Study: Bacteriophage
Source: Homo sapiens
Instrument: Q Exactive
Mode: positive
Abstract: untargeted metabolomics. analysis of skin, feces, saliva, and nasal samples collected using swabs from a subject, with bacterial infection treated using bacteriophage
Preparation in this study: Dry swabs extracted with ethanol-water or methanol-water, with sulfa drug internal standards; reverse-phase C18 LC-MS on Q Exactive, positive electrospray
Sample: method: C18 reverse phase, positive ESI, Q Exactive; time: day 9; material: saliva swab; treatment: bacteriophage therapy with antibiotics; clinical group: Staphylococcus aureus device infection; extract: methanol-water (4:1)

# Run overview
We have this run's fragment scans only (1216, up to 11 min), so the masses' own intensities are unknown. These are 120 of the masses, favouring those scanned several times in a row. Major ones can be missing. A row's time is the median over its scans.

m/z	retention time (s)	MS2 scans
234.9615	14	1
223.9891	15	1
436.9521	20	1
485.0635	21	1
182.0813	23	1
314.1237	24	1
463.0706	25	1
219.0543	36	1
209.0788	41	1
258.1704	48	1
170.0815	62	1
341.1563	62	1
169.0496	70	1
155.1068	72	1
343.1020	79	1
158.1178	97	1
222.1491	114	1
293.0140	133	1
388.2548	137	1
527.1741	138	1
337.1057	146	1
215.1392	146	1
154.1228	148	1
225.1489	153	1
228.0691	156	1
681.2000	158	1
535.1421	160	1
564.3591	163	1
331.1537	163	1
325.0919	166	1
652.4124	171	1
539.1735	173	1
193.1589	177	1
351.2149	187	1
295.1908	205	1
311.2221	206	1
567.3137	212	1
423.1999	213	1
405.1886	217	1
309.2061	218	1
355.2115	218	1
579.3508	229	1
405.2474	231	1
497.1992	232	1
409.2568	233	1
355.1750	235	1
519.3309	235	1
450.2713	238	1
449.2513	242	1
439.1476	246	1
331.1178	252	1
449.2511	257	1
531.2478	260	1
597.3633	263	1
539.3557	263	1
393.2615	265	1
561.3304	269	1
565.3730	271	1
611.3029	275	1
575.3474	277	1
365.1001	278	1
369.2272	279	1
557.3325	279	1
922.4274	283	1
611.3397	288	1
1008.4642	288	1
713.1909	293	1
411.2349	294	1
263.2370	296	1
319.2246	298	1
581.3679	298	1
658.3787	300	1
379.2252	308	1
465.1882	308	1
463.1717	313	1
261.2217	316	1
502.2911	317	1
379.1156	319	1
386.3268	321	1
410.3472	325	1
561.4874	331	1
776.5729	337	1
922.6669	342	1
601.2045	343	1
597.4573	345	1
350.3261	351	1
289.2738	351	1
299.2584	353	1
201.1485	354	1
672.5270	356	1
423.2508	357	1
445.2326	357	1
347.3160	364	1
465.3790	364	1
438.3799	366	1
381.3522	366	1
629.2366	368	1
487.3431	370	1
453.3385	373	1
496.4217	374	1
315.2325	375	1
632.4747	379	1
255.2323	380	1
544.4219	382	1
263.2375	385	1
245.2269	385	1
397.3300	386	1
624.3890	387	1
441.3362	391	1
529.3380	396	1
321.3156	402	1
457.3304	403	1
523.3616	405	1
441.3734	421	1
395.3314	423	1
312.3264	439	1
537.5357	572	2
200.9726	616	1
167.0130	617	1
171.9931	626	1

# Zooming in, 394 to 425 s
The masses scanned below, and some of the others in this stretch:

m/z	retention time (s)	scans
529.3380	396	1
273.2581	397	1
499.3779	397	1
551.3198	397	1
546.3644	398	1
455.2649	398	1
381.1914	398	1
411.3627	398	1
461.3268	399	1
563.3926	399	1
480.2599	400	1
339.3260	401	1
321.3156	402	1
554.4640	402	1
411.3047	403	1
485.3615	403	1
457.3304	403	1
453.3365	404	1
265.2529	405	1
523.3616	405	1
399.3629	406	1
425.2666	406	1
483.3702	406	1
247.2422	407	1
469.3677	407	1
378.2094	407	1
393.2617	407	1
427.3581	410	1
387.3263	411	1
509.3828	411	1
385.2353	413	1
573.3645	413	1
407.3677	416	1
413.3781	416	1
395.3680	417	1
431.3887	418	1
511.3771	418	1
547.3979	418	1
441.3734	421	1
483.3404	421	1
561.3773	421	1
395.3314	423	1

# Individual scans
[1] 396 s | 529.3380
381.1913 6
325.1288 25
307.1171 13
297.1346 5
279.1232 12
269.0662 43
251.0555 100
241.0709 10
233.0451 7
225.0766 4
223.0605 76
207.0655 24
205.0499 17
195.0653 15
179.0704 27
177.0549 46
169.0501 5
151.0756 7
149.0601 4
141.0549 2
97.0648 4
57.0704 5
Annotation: Best ion formula, uncertain: C28H49O9+. This ion alone may not settle the call.
Peak formulas, by exact mass:
  57.0704 = C4H9+
  151.0756 = C9H11O2+
  169.0501 = C8H9O4+
  177.0549 = C10H9O3+
  179.0704 = C10H11O3+
  195.0653 = C10H11O4+
  205.0499 = C11H9O4+
  207.0655 = C11H11O4+
  223.0605 = C11H11O5+
  225.0766 = C11H13O5+
  233.0451 = C12H9O5+
  241.0709 = C11H13O6+
  251.0555 = C12H11O6+
  269.0662 = C12H13O7+
  279.1232 = C15H19O5+
  297.1346 = C15H21O6+

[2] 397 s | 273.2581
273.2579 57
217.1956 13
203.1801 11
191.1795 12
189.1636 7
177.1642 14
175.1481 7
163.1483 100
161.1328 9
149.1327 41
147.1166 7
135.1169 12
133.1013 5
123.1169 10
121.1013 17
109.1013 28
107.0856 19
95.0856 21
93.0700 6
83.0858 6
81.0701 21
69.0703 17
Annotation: The ion is C20H33+.
Peak formulas, by exact mass:
  69.0703 = C5H9+
  81.0701 = C6H9+
  83.0858 = C6H11+
  93.0700 = C7H9+
  95.0856 = C7H11+
  107.0856 = C8H11+
  109.1013 = C8H13+
  121.1013 = C9H13+
  123.1169 = C9H15+
  133.1013 = C10H13+
  135.1169 = C10H15+
  147.1166 = C11H15+
  149.1327 = C11H17+
  161.1328 = C12H17+
  163.1483 = C12H19+
  175.1481 = C13H19+ (C7H14 lost)
  177.1642 = C13H21+ (C7H12 lost)
  189.1636 = C14H21+ (C6H12 lost)
  191.1795 = C14H23+ (C6H10 lost)
  203.1801 = C15H23+ (C5H10 lost)
  217.1956 = C16H25+ (C4H8 lost)
  273.2579 = C20H33+ precursor

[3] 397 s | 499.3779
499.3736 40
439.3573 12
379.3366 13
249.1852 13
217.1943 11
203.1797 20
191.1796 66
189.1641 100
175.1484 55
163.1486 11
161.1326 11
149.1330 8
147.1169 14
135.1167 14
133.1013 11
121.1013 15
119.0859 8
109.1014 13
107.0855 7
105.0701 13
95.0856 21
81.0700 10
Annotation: The ion is C32H51O4+.
Peak formulas, by exact mass:
  81.0700 = C6H9+
  95.0856 = C7H11+
  105.0701 = C8H9+
  107.0855 = C8H11+
  109.1014 = C8H13+
  119.0859 = C9H11+
  121.1013 = C9H13+
  133.1013 = C10H13+
  135.1167 = C10H15+
  147.1169 = C11H15+
  149.1330 = C11H17+
  161.1326 = C12H17+
  163.1486 = C12H19+
  175.1484 = C13H19+
  189.1641 = C14H21+
  191.1796 = C14H23+
  203.1797 = C15H23+
  249.1852 = C16H25O2+
  379.3366 = C28H43+
  439.3573 = C30H47O2+ (C2H4O2 lost)
  499.3736 = C32H51O4+ precursor

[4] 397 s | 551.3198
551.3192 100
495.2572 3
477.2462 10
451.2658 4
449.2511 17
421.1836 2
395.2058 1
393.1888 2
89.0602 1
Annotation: C28H48NaO9+; most likely C28H48O9 as [M+Na]+. No structure assigned. This ion alone may not settle the call.
Peak formulas, by exact mass:
  89.0602 = C4H9O2+
  393.1888 = C19H30NaO7+
  421.1836 = C20H30NaO8+
  449.2511 = C23H38NaO7+
  451.2658 = C23H40NaO7+
  477.2462 = C24H38NaO8+ (C4H10O lost)
  495.2572 = C24H40NaO9+ (C4H8 lost)
  551.3192 = C28H48NaO9+ precursor

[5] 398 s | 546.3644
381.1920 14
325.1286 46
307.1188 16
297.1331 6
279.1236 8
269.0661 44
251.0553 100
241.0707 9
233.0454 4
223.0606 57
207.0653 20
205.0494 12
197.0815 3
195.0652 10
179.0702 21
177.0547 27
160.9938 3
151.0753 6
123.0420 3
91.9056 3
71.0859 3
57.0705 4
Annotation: Appears at about the same time as scan 4, and the two masses fit one molecule, C28H48O9, as [M+Na]+ there and [M+NH4]+ here. The ion is then C28H52NO9+.
Peak formulas, by exact mass:
  151.0753 = C9H11O2+
  177.0547 = C10H9O3+
  179.0702 = C10H11O3+
  195.0652 = C10H11O4+
  205.0494 = C11H9O4+
  207.0653 = C11H11O4+
  223.0606 = C11H11O5+
  233.0454 = C12H9O5+
  241.0707 = C11H13O6+
  251.0553 = C12H11O6+
  269.0661 = C12H13O7+
  279.1236 = C15H19O5+
  297.1331 = C15H21O6+

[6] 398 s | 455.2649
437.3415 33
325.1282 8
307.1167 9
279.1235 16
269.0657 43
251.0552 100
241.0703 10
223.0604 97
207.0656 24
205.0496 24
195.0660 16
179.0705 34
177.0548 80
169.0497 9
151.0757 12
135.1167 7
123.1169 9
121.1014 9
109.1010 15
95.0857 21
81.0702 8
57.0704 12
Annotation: Best ion formula, uncertain: C24H39O8+.
Peak formulas, by exact mass:
  57.0704 = C4H9+
  81.0702 = C6H9+
  95.0857 = C7H11+
  109.1010 = C8H13+
  121.1014 = C9H13+
  123.1169 = C9H15+
  135.1167 = C10H15+
  151.0757 = C9H11O2+
  169.0497 = C8H9O4+
  177.0548 = C10H9O3+
  179.0705 = C10H11O3+
  195.0660 = C10H11O4+
  205.0496 = C11H9O4+
  207.0656 = C11H11O4+
  223.0604 = C11H11O5+
  241.0703 = C11H13O6+
  269.0657 = C12H13O7+
  279.1235 = C15H19O5+
  325.1282 = C16H21O7+

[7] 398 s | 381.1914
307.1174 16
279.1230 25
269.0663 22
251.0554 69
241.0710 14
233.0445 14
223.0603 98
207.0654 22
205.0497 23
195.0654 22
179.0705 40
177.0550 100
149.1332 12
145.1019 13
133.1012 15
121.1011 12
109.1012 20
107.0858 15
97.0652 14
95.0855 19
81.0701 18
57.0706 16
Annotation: Best ion formula, uncertain: C20H29O7+.
Peak formulas, by exact mass:
  57.0706 = C4H9+
  81.0701 = C6H9+
  95.0855 = C7H11+
  97.0652 = C6H9O+
  107.0858 = C8H11+
  109.1012 = C8H13+
  121.1011 = C9H13+
  133.1012 = C10H13+
  145.1019 = C11H13+
  149.1332 = C11H17+
  177.0550 = C10H9O3+
  179.0705 = C10H11O3+
  195.0654 = C10H11O4+
  205.0497 = C11H9O4+
  207.0654 = C11H11O4+
  223.0603 = C11H11O5+
  241.0710 = C11H13O6+
  251.0554 = C12H11O6+
  269.0663 = C12H13O7+
  279.1230 = C15H19O5+
  307.1174 = C16H19O6+ (C4H10O lost)

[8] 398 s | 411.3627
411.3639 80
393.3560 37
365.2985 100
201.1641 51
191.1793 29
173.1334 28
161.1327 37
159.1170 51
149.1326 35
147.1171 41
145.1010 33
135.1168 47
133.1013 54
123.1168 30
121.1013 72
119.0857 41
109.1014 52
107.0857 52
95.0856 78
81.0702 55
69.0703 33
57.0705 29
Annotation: The ion is C29H47O+. Likely class: Steroids and steroid derivatives.
Peak formulas, by exact mass:
  57.0705 = C4H9+
  69.0703 = C5H9+
  81.0702 = C6H9+
  95.0856 = C7H11+
  107.0857 = C8H11+
  109.1014 = C8H13+
  119.0857 = C9H11+
  121.1013 = C9H13+
  123.1168 = C9H15+
  133.1013 = C10H13+
  135.1168 = C10H15+
  145.1010 = C11H13+
  147.1171 = C11H15+
  149.1326 = C11H17+
  159.1170 = C12H15+
  161.1327 = C12H17+
  173.1334 = C13H17+
  191.1793 = C14H23+
  201.1641 = C15H21+
  411.3639 = C29H47O+ precursor

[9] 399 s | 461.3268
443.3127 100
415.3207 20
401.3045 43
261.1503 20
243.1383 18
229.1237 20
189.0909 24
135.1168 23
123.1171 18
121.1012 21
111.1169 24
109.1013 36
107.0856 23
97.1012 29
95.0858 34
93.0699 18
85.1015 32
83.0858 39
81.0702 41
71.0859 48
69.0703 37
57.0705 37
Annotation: The ion is C28H45O5+.
Peak formulas, by exact mass:
  57.0705 = C4H9+
  69.0703 = C5H9+
  71.0859 = C5H11+
  81.0702 = C6H9+
  83.0858 = C6H11+
  85.1015 = C6H13+
  93.0699 = C7H9+
  95.0858 = C7H11+
  97.1012 = C7H13+
  107.0856 = C8H11+
  109.1013 = C8H13+
  111.1169 = C8H15+
  121.1012 = C9H13+
  123.1171 = C9H15+
  135.1168 = C10H15+
  189.0909 = C12H13O2+
  243.1383 = C16H19O2+
  401.3045 = C26H41O3+ (C2H4O2 lost)
  415.3207 = C27H43O3+ (CH2O2 lost)

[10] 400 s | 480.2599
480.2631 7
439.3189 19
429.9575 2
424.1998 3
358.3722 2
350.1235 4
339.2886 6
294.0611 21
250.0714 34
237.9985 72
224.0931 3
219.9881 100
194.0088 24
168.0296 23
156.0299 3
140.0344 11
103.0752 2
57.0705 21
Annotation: Tentative formulas, best first: C25H38NO8+, score 0.80. Under C25H38NO8+: assigned product ions: 350.1235 C17H20NO7+, 294.0611 C13H12NO7+, 250.0714 C12H12NO5+, 168.0296 C7H6NO4+, 57.0705 C4H9+. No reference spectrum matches.

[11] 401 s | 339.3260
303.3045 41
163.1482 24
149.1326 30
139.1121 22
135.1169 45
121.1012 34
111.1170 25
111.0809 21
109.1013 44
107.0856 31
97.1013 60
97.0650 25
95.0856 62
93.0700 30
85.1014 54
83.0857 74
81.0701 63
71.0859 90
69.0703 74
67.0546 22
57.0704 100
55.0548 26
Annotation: C22H43O2+; most likely C22H44O3 as [M+H-H2O]+. No structure assigned.
Peak formulas, by exact mass:
  55.0548 = C4H7+
  57.0704 = C4H9+
  67.0546 = C5H7+
  69.0703 = C5H9+
  71.0859 = C5H11+
  81.0701 = C6H9+
  83.0857 = C6H11+
  85.1014 = C6H13+
  93.0700 = C7H9+
  95.0856 = C7H11+
  97.0650 = C6H9O+
  97.1013 = C7H13+
  107.0856 = C8H11+
  109.1013 = C8H13+
  111.0809 = C7H11O+
  111.1170 = C8H15+
  121.1012 = C9H13+
  135.1169 = C10H15+
  139.1121 = C9H15O+
  149.1326 = C11H17+
  163.1482 = C12H19+
  303.3045 = C22H39+ (2 H2O lost)

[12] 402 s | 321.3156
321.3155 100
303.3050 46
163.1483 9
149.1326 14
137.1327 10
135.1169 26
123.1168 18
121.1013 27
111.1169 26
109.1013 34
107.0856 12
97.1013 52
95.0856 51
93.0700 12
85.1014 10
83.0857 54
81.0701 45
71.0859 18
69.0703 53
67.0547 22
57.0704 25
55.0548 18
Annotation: Comes out with scan 11, and the two masses fit one molecule, C22H44O3, as [M+H-H2O]+ there and [M+H-2H2O]+ here. The ion is then C22H41O+.
Peak formulas, by exact mass:
  55.0548 = C4H7+
  57.0704 = C4H9+
  67.0547 = C5H7+
  69.0703 = C5H9+
  71.0859 = C5H11+
  81.0701 = C6H9+
  83.0857 = C6H11+
  85.1014 = C6H13+
  93.0700 = C7H9+
  95.0856 = C7H11+
  97.1013 = C7H13+
  107.0856 = C8H11+
  109.1013 = C8H13+
  111.1169 = C8H15+
  121.1013 = C9H13+
  123.1168 = C9H15+
  135.1169 = C10H15+
  137.1327 = C10H17+
  149.1326 = C11H17+
  163.1483 = C12H19+
  303.3050 = C22H39+ (H2O lost)
  321.3155 = C22H41O+ precursor

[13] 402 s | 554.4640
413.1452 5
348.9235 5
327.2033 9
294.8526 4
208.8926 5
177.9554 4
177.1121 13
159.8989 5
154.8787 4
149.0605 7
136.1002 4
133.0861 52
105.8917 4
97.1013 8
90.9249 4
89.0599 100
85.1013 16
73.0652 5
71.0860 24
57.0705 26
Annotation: [M+NH4]+ of C29H60O8; a weak lead is CCCCCCCCCCCCCCCOCCOCCOCCOCCOCCOCCOCCO or something close to it.
Peak formulas, by exact mass:
  57.0705 = C4H9+
  71.0860 = C5H11+
  73.0652 = C4H9O+
  85.1013 = C6H13+
  97.1013 = C7H13+
  149.0605 = C9H9O2+

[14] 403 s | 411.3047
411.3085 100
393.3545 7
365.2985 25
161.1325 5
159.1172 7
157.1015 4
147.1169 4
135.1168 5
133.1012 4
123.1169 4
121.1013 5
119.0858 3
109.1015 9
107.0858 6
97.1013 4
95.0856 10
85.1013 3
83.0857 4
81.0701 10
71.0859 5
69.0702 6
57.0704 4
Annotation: Mass differences fit CH2O2 to 365.2985. By mass alone: 161.1325 C12H17+, 159.1172 C12H15+, 157.1015 C12H13+, 147.1169 C11H15+, 135.1168 C10H15+, 133.1012 C10H13+, 123.1169 C9H15+, 121.1013 C9H13+, 119.0858 C9H11+, 109.1015 C8H13+, 107.0858 C8H11+, 97.1013 C7H13+, 95.0856 C7H11+, 85.1013 C6H13+, 83.0857 C6H11+, 81.0701 C6H9+, 71.0859 C5H11+, 69.0702 C5H9+, 57.0704 C4H9+. Tentative formulas, best first: C23H43N2O2S+, score 0.11. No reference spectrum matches.

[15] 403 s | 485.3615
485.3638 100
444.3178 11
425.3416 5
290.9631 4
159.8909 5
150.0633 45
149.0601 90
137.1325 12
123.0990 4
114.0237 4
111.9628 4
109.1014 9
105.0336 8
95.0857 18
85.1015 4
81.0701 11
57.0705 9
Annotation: Best ion formula, uncertain: C31H49O4+. A better scan would help confirm this.
Peak formulas, by exact mass:
  57.0705 = C4H9+
  81.0701 = C6H9+
  85.1015 = C6H13+
  95.0857 = C7H11+
  105.0336 = C7H5O+
  109.1014 = C8H13+
  137.1325 = C10H17+
  149.0601 = C9H9O2+
  425.3416 = C29H45O2+ (C2H4O2 lost)
  485.3638 = C31H49O4+ precursor

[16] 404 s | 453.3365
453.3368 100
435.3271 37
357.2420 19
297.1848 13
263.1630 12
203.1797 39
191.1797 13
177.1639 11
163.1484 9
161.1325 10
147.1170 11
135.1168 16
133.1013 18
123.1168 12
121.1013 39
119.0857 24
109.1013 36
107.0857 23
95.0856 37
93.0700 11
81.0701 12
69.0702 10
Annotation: The ion is C30H45O3+. A better scan would help confirm this.
Peak formulas, by exact mass:
  69.0702 = C5H9+
  81.0701 = C6H9+
  93.0700 = C7H9+
  95.0856 = C7H11+
  107.0857 = C8H11+
  109.1013 = C8H13+
  119.0857 = C9H11+
  121.1013 = C9H13+
  123.1168 = C9H15+
  133.1013 = C10H13+
  135.1168 = C10H15+
  147.1170 = C11H15+
  161.1325 = C12H17+
  163.1484 = C12H19+
  177.1639 = C13H21+
  191.1797 = C14H23+
  203.1797 = C15H23+
  297.1848 = C20H25O2+
  357.2420 = C23H33O3+ (C7H12 lost)
  435.3271 = C30H43O2+ (H2O lost)
  453.3368 = C30H45O3+ precursor

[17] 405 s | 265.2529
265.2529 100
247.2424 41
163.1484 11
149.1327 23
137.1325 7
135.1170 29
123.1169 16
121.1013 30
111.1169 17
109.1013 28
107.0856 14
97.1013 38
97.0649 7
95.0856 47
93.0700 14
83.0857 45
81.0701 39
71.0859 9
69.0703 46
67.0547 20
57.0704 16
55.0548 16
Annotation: The ion is C18H33O+. Likely class: Fatty Acyls.
Peak formulas, by exact mass:
  55.0548 = C4H7+
  57.0704 = C4H9+
  67.0547 = C5H7+
  69.0703 = C5H9+
  71.0859 = C5H11+
  81.0701 = C6H9+
  83.0857 = C6H11+
  93.0700 = C7H9+
  95.0856 = C7H11+
  97.0649 = C6H9O+
  97.1013 = C7H13+
  107.0856 = C8H11+
  109.1013 = C8H13+
  111.1169 = C8H15+
  121.1013 = C9H13+
  123.1169 = C9H15+
  135.1170 = C10H15+
  137.1325 = C10H17+
  149.1327 = C11H17+
  163.1484 = C12H19+
  247.2424 = C18H31+ (H2O lost)
  265.2529 = C18H33O+ precursor

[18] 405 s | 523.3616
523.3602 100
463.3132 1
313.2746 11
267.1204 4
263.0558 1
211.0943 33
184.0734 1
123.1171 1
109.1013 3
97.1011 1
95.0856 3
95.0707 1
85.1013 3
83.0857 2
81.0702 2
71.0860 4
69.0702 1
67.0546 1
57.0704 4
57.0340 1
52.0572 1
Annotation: Best ion formula, uncertain: C28H52NaO7+.
Peak formulas, by exact mass:
  57.0704 = C4H9+
  69.0702 = C5H9+
  71.0860 = C5H11+
  81.0702 = C6H9+
  83.0857 = C6H11+
  85.1013 = C6H13+
  95.0856 = C7H11+
  109.1013 = C8H13+
  211.0943 = C9H16NaO4+
  267.1204 = C12H20NaO5+
  313.2746 = C19H37O3+
  523.3602 = C28H52NaO7+ precursor

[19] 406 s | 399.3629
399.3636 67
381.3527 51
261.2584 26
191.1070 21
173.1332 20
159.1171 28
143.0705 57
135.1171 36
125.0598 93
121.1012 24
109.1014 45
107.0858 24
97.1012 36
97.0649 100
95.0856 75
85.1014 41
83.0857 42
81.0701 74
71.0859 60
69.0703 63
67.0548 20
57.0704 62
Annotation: The ion is C28H47O+.
Peak formulas, by exact mass:
  57.0704 = C4H9+
  67.0548 = C5H7+
  69.0703 = C5H9+
  71.0859 = C5H11+
  81.0701 = C6H9+
  83.0857 = C6H11+
  85.1014 = C6H13+
  95.0856 = C7H11+
  97.0649 = C6H9O+
  97.1012 = C7H13+
  107.0858 = C8H11+
  109.1014 = C8H13+
  121.1012 = C9H13+
  135.1171 = C10H15+
  159.1171 = C12H15+
  173.1332 = C13H17+
  261.2584 = C19H33+
  381.3527 = C28H45+ (H2O lost)
  399.3636 = C28H47O+ precursor

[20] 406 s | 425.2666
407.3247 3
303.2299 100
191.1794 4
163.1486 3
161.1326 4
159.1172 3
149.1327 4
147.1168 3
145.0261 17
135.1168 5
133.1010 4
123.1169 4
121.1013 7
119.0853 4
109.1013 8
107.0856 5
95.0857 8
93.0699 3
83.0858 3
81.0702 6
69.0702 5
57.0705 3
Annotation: C25H38NaO4+; most likely C25H38O4 as [M+Na]+. No structure assigned.
Peak formulas, by exact mass:
  69.0702 = C5H9+
  81.0702 = C6H9+
  95.0857 = C7H11+
  107.0856 = C8H11+
  109.1013 = C8H13+
  121.1013 = C9H13+
  123.1169 = C9H15+
  133.1010 = C10H13+
  135.1168 = C10H15+
  145.0261 = C7H6NaO2+
  149.1327 = C11H17+
  303.2299 = C18H32NaO2+

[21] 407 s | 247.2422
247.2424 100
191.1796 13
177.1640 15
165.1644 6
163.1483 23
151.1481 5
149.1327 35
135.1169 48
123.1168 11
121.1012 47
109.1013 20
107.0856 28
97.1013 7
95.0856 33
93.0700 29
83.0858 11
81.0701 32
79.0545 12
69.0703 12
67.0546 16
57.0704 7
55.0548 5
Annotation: The ion is C18H31+.
Peak formulas, by exact mass:
  55.0548 = C4H7+
  57.0704 = C4H9+
  67.0546 = C5H7+
  69.0703 = C5H9+
  79.0545 = C6H7+
  81.0701 = C6H9+
  83.0858 = C6H11+
  93.0700 = C7H9+
  95.0856 = C7H11+
  97.1013 = C7H13+
  107.0856 = C8H11+
  109.1013 = C8H13+
  121.1012 = C9H13+
  123.1168 = C9H15+
  135.1169 = C10H15+
  149.1327 = C11H17+ (C7H14 lost)
  151.1481 = C11H19+ (C7H12 lost)
  163.1483 = C12H19+ (C6H12 lost)
  165.1644 = C12H21+ (C6H10 lost)
  177.1640 = C13H21+ (C5H10 lost)
  191.1796 = C14H23+ (C4H8 lost)
  247.2424 = C18H31+ precursor

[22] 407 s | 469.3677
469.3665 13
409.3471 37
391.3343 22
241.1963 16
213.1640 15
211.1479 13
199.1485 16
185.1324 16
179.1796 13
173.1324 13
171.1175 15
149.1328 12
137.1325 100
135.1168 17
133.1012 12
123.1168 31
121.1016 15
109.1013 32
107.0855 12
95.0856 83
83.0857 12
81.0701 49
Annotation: The ion is C31H49O3+.
Peak formulas, by exact mass:
  81.0701 = C6H9+
  83.0857 = C6H11+
  95.0856 = C7H11+
  107.0855 = C8H11+
  109.1013 = C8H13+
  121.1016 = C9H13+
  123.1168 = C9H15+
  133.1012 = C10H13+
  135.1168 = C10H15+
  137.1325 = C10H17+
  149.1328 = C11H17+
  171.1175 = C13H15+
  173.1324 = C13H17+
  179.1796 = C13H23+
  185.1324 = C14H17+
  199.1485 = C15H19+
  211.1479 = C16H19+
  213.1640 = C16H21+
  241.1963 = C18H25+
  409.3471 = C29H45O+ (C2H4O2 lost)
  469.3665 = C31H49O3+ precursor

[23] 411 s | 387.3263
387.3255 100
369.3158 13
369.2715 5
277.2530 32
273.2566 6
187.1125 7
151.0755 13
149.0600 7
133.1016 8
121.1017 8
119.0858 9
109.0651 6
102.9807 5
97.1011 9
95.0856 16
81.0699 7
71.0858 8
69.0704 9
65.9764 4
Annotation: The ion is C26H43O2+.
Peak formulas, by exact mass:
  69.0704 = C5H9+
  71.0858 = C5H11+
  81.0699 = C6H9+
  95.0856 = C7H11+
  97.1011 = C7H13+
  109.0651 = C7H9O+
  119.0858 = C9H11+
  121.1017 = C9H13+
  133.1016 = C10H13+
  149.0600 = C9H9O2+
  151.0755 = C9H11O2+
  187.1125 = C13H15O+
  277.2530 = C19H33O+
  369.3158 = C26H41O+ (H2O lost)
  387.3255 = C26H43O2+ precursor

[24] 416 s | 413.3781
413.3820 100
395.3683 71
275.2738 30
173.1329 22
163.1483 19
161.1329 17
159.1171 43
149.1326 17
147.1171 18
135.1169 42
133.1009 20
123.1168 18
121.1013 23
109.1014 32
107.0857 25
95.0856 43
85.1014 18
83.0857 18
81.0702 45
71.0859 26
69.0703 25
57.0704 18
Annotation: Level 3: related to the [M+H-H2O]+ ion of 7alpha-Hydroxycholesterol, CC(C)CCCC(C)C1CCC2C3C(O)C=C4CC(O)CCC4(C)C3CCC12C, with +C2H4 (+28.0313 Da). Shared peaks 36, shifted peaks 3. Ion formula C29H49O+. The link is tentative.
Peak formulas, by exact mass:
  57.0704 = C4H9+
  69.0703 = C5H9+
  71.0859 = C5H11+
  81.0702 = C6H9+
  83.0857 = C6H11+
  85.1014 = C6H13+
  95.0856 = C7H11+
  107.0857 = C8H11+
  109.1014 = C8H13+
  121.1013 = C9H13+
  123.1168 = C9H15+
  133.1009 = C10H13+
  135.1169 = C10H15+
  147.1171 = C11H15+
  149.1326 = C11H17+
  159.1171 = C12H15+
  161.1329 = C12H17+
  163.1483 = C12H19+
  173.1329 = C13H17+
  395.3683 = C29H47+ (H2O lost)
  413.3820 = C29H49O+ precursor

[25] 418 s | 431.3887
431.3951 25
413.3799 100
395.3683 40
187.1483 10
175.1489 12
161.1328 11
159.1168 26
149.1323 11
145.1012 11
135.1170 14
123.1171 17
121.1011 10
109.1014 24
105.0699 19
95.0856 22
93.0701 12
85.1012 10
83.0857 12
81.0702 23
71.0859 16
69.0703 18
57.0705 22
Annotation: C29H51O2+; most likely C29H50O2 as [M+H]+. No structure assigned.
Peak formulas, by exact mass:
  57.0705 = C4H9+
  69.0703 = C5H9+
  71.0859 = C5H11+
  81.0702 = C6H9+
  83.0857 = C6H11+
  85.1012 = C6H13+
  93.0701 = C7H9+
  95.0856 = C7H11+
  105.0699 = C8H9+
  109.1014 = C8H13+
  121.1011 = C9H13+
  123.1171 = C9H15+
  135.1170 = C10H15+
  145.1012 = C11H13+
  149.1323 = C11H17+
  159.1168 = C12H15+
  161.1328 = C12H17+
  175.1489 = C13H19+
  187.1483 = C14H19+
  395.3683 = C29H47+ (2 H2O lost)
  413.3799 = C29H49O+ (H2O lost)
Possible structures for C29H50O2 [M+H]+ (probability):
  Stigmast-4-ene-3,6-diol, CCC(CCC(C)C1CCC2C3CC(O)C4=CC(O)CCC4(C)C3CCC12C)C(C)C 0.34
  stigmast-5-ene-3b,4b-diol, CCC(CCC(C)C1CCC2C3CC=C4C(O)C(O)CCC4(C)C3CCC12C)C(C)C 0.08
  24-Ethylcholest-14-ene-3,16-diol, CCC(CCC(C)C1C(O)C=C2C3CCC4CC(O)CCC4(C)C3CCC21C)C(C)C 0.05
  CCC(CCC(C)C1CCC2C3CC4OC45CC(O)CCC5(C)C3CCC12C)C(C)C 0.04
  CCC(CCC(C)C1CCC2C3C(=O)CC4CCCC(O)C4(C)C3CCC12C)C(C)C 0.04
  other 0.45

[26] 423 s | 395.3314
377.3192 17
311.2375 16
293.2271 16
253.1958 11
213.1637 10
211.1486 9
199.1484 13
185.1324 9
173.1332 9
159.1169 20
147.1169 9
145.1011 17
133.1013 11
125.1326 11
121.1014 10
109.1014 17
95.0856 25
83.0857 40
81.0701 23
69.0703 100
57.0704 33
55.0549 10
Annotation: The ion is C28H43O+. Likely class: Steroids and steroid derivatives.
Peak formulas, by exact mass:
  55.0549 = C4H7+
  57.0704 = C4H9+
  69.0703 = C5H9+
  81.0701 = C6H9+
  83.0857 = C6H11+
  95.0856 = C7H11+
  109.1014 = C8H13+
  121.1014 = C9H13+
  125.1326 = C9H17+
  133.1013 = C10H13+
  145.1011 = C11H13+
  147.1169 = C11H15+
  159.1169 = C12H15+
  173.1332 = C13H17+
  185.1324 = C14H17+
  199.1484 = C15H19+
  211.1486 = C16H19+
  213.1637 = C16H21+
  253.1958 = C19H25+
  293.2271 = C22H29+
  311.2375 = C22H31O+ (C6H12 lost)
Possible structures (probability):
  Cerevisterol, CC(C)C(C)C=CC(C)C1CCC2C3=CC(O)C4(O)CC(O)CCC4(C)C3CCC21C as [M+H-2H2O]+ 0.11
  CC(C)=C(C)C=CC(C)C1CCC2C3=CC=C4CC(O)CCC4(C)C3CCC21C as [M+H]+ 0.10
  CC(C)=C(C)C=CC(C)C1CCC2C3=CC=C4CCCC(O)C4(C)C3CCC21C as [M+H]+ 0.08
  other 0.71

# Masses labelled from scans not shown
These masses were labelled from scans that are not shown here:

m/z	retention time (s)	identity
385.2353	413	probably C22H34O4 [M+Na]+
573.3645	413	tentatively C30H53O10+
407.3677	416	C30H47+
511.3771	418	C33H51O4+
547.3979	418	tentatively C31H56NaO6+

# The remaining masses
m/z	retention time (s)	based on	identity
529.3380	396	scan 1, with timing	probably [M+H]+ of the molecule that gives 546.3644 (C28H48O9)
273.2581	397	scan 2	C20H33+
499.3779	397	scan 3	C32H51O4+
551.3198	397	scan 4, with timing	probably [M+Na]+ of the molecule that gives 546.3644 (C28H48O9)
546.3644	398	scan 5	probably C28H48O9 [M+NH4]+
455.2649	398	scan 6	tentatively C24H39O8+
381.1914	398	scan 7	tentatively C20H29O7+
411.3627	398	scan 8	C29H47O+
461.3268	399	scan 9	C28H45O5+
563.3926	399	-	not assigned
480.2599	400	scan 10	not assigned
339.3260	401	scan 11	probably C22H44O3 [M+H-H2O]+
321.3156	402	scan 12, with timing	probably [M+H-2H2O]+ of the molecule that gives 339.3260 (C22H44O3)
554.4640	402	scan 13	tentatively CCCCCCCCCCCCCCCOCCOCCOCCOCCOCCOCCOCCO or an isomer, C29H60O8 [M+NH4]+, usually a lab contaminant
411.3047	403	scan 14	not assigned
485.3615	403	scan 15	tentatively C31H49O4+
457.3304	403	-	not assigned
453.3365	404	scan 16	probably C30H45O3+
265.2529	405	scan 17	C18H33O+
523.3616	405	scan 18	tentatively C28H52NaO7+
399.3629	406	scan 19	C28H47O+
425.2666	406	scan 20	probably C25H38O4 [M+Na]+
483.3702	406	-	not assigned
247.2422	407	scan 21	C18H31+
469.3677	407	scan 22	C31H49O3+
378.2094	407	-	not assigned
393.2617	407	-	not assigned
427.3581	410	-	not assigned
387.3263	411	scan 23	C26H43O2+
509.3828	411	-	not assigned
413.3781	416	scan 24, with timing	probably [M+H-H2O]+ of the molecule that gives 431.3887 (C29H50O2)
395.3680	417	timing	probably [M+H-2H2O]+ of the molecule that gives 431.3887 (C29H50O2)
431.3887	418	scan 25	probably C29H50O2 [M+H]+
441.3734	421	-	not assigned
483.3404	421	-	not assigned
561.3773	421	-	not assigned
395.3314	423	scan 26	C28H43O+

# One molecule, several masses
- At 398 s, 3 masses probably come from one molecule, C28H48O9: 546.3644 [M+NH4]+, 529.3380 [M+H]+ and 551.3198 [M+Na]+.
- At 401 s, 2 masses probably come from one molecule, C22H44O3: 339.3260 [M+H-H2O]+ and 321.3156 [M+H-2H2O]+.
- At 418 s, 3 masses probably come from one molecule, C29H50O2: 431.3887 [M+H]+, 413.3781 [M+H-H2O]+ and 395.3680 [M+H-2H2O]+.